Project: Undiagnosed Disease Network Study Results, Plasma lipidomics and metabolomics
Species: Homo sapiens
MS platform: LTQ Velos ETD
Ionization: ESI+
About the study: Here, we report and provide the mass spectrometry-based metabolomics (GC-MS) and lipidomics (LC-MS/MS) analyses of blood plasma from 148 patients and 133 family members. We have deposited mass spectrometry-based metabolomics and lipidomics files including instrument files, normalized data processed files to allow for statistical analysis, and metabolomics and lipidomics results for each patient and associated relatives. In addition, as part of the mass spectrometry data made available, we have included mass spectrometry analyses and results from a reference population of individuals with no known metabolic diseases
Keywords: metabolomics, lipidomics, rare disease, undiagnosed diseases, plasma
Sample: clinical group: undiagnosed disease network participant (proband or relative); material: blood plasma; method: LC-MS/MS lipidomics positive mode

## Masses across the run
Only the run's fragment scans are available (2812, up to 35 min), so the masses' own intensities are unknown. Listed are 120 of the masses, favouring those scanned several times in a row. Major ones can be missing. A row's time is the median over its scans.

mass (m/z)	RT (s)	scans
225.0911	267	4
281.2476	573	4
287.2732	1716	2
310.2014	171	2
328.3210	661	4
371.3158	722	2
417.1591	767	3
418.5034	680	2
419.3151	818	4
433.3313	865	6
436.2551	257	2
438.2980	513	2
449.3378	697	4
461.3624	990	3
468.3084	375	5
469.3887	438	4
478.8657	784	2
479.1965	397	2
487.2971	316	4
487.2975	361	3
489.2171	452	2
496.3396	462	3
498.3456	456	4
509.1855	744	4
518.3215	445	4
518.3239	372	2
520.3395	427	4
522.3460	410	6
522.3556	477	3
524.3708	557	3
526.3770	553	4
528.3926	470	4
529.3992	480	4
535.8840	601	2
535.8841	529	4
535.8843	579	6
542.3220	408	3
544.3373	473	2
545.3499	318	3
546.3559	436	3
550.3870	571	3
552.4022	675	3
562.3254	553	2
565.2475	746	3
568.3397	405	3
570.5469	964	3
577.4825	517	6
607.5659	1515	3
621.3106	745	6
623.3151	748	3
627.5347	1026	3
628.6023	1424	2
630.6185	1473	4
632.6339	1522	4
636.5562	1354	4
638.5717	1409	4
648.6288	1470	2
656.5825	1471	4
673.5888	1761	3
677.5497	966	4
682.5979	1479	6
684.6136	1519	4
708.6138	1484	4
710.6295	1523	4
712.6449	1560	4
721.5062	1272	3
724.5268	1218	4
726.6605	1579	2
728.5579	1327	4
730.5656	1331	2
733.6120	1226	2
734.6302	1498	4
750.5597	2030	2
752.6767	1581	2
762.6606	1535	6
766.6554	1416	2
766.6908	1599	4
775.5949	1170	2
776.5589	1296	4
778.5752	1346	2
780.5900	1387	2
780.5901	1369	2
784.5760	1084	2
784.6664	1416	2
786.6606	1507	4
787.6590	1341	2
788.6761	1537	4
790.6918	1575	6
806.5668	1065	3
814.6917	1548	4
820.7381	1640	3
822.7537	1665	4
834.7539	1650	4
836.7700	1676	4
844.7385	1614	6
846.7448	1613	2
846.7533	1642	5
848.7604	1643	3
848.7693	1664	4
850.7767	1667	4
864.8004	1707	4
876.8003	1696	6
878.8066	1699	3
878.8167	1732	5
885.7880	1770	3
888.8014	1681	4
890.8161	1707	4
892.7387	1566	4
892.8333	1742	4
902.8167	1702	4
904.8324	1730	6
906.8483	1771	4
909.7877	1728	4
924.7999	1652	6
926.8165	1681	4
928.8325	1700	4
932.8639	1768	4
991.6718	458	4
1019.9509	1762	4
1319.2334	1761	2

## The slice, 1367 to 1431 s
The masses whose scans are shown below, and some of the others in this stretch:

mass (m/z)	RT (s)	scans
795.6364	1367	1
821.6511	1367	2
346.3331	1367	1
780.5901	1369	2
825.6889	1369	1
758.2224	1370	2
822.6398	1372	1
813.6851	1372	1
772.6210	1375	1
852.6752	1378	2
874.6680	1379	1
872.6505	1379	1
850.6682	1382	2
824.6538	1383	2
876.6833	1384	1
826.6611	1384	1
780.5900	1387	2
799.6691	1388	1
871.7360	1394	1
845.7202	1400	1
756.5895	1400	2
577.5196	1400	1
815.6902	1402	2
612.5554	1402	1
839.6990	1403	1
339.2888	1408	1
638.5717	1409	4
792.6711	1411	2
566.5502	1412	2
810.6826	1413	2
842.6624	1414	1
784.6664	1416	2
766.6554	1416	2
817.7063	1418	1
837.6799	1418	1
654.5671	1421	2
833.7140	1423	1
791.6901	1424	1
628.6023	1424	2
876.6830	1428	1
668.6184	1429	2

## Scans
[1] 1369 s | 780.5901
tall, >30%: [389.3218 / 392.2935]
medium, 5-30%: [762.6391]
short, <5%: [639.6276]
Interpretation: Tentative composition C45H83NO7P+.
Peak formulas, by exact mass:
- 389.3218 = C29H41+

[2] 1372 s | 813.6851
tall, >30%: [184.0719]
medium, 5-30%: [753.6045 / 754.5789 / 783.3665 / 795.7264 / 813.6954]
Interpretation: Fragments are those of a sphingomyelin. Mass fits SM 42:2;O2, C47H93N2O6P, as [M+H]+.
Peak formulas, by exact mass:
- 753.6045 = C44H84NO6P+•

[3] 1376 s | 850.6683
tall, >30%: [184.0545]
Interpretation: Tentative composition C50H93NO7P+. This scan alone may not settle the call. Some main peaks are unassigned, so the spectrum may be mixed.

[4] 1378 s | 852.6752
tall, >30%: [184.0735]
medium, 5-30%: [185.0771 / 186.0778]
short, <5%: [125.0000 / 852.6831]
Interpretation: Probably PC O-42:5, C50H92NO7P, as [M+H]+. What was isolated is the M+2 isotope of that ion.

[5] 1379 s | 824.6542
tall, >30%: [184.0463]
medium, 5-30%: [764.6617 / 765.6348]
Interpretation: Tentative composition C48H91NO7P+.

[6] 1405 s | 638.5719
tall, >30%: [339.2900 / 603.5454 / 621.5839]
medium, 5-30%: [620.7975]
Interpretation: Tentative composition C39H76NO5+.

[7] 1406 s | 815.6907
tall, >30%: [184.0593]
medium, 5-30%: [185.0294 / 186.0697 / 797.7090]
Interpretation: Tentative composition C47H94N2O6P+. What was isolated is the M+2 isotope of that ion.

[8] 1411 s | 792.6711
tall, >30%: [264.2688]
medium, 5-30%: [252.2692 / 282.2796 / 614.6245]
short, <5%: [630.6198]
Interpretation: Probably HexCer 42:2;O2, C48H91NO8, as [M+H-H2O]+.
Peak formulas, by exact mass:
- 614.6245 = C42H80NO+
- 282.2796 = C18H36NO+
- 264.2688 = C18H34N+
- 252.2692 = C17H34N+

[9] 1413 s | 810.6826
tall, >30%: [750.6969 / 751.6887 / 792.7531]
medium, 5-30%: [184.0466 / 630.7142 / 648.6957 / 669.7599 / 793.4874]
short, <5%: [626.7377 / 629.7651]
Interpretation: Ion formula C48H92NO8+; adduct and structure open. This scan alone may not settle the call. Some main peaks are unassigned, so the spectrum may be mixed.

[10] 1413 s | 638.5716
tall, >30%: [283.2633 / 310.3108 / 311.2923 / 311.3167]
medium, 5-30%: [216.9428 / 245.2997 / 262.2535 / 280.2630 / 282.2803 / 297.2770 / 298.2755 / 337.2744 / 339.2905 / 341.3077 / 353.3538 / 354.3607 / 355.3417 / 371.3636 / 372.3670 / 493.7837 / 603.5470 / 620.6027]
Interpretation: Ion formula C39H76NO5+; adduct and structure open.

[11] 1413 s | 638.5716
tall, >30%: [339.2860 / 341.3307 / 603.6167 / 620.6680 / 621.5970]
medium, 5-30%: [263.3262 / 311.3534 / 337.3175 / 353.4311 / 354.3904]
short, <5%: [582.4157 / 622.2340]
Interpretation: Tentative composition C39H76NO5+. Some main peaks are unassigned, so the spectrum may be mixed.

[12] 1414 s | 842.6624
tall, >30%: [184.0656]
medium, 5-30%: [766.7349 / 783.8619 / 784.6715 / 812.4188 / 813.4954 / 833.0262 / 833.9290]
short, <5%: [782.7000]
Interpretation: Tentative composition C48H93NO8P+.

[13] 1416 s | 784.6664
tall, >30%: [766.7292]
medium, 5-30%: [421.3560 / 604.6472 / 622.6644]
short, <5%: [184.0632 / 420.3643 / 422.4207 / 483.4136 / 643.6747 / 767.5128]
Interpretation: Ion formula C46H90NO8+; adduct and structure open. This scan alone may not settle the call. Some main peaks are unassigned, so the spectrum may be mixed.

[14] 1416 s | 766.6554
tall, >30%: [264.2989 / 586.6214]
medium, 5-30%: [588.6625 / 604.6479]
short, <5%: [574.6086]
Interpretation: Ion formula C46H88NO7+; adduct and structure open. This scan alone may not settle the call.

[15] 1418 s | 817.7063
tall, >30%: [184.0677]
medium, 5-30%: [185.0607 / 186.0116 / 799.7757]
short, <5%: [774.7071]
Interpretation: Tentative composition C47H96N2O6P+. What was isolated is the M+2 isotope of that ion.

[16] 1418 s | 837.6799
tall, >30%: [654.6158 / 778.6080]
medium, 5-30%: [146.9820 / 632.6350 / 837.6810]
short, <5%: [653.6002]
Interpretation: Probably SM 42:1;O2, C47H95N2O6P, as [M+Na]+.
Peak formulas, by exact mass:
- 837.6810 = C47H95N2NaO6P+ (precursor)
- 778.6080 = C44H86NNaO6P+ (loss of C3H9N)
- 632.6350 = C42H82NO2+
- 146.9820 = C2H5NaO4P+

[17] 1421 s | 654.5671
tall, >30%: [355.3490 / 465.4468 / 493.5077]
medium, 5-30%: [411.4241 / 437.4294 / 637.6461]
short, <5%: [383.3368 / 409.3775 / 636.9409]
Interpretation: Ion formula C39H76NO6+; adduct and structure open. This scan alone may not settle the call.

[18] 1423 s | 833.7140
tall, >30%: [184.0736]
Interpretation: Ion C47H98N2O7P+, likely [M+H]+ of C47H97N2O7P; structure open. This scan alone may not settle the call.
Peak formulas, by exact mass:
- 184.0736 = C5H15NO4P+

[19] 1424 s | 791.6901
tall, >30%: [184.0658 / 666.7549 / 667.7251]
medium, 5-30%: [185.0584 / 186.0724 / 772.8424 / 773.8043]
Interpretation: Tentative composition C45H94N2O6P+. What was isolated is the M+2 isotope of that ion.

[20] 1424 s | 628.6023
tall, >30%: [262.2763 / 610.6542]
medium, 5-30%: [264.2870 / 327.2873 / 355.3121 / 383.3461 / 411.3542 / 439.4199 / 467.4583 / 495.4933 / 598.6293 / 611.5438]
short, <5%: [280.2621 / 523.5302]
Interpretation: Ion formula C42H78NO2+; adduct and structure open. This scan alone may not settle the call. Some main peaks are unassigned, so the spectrum may be mixed.

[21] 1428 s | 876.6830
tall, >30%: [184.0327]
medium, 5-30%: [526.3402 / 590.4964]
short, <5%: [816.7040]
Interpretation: Tentative composition C52H95NO7P+. This scan alone may not settle the call.

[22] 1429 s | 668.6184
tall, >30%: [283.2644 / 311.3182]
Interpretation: Tentative composition C41H82NO5+.
Peak formulas, by exact mass:
- 283.2644 = C18H35O2+

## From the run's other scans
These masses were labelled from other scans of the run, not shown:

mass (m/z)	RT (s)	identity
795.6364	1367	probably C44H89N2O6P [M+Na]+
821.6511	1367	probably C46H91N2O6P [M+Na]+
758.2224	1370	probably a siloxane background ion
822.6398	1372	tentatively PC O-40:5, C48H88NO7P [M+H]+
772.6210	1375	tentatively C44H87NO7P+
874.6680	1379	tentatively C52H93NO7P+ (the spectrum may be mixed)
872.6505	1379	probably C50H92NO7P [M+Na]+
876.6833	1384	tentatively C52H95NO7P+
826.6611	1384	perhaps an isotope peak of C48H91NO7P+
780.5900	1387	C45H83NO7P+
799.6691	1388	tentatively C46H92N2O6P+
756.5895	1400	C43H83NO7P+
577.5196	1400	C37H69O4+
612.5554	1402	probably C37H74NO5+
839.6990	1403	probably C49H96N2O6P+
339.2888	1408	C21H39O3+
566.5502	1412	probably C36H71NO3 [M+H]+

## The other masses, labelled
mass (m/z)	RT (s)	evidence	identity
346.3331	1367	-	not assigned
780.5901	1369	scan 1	tentatively C45H83NO7P+
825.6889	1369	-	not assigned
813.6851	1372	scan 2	SM 42:2;O2, C47H93N2O6P [M+H]+
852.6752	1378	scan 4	perhaps an isotope peak of C50H93NO7P+
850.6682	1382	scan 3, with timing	probably [M+H]+ of the molecule that gives 872.6505 (C50H92NO7P)
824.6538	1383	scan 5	tentatively C48H91NO7P+
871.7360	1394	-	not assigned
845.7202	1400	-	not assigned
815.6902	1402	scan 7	perhaps an isotope peak of C47H94N2O6P+
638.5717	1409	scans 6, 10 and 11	tentatively C39H76NO5+
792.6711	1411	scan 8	likely HexCer 42:2;O2, C48H91NO8 [M+H-H2O]+
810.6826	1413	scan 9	probably C48H92NO8+ (the spectrum may be mixed)
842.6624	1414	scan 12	tentatively C48H93NO8P+
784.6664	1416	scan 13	probably C46H90NO8+ (the spectrum may be mixed)
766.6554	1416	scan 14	probably C46H88NO7+
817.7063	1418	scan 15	perhaps an isotope peak of C47H96N2O6P+
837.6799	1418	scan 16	likely SM 42:1;O2, C47H95N2O6P [M+Na]+
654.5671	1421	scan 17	probably C39H76NO6+
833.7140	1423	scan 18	probably C47H97N2O7P [M+H]+
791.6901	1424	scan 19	perhaps an isotope peak of C45H94N2O6P+
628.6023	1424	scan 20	probably C42H78NO2+ (the spectrum may be mixed)
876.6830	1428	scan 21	tentatively C52H95NO7P+
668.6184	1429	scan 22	tentatively C41H82NO5+

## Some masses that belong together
- At 1379 s, 2 masses probably come from one molecule, C50H92NO7P: 872.6505 [M+Na]+ and 850.6682 [M+H]+.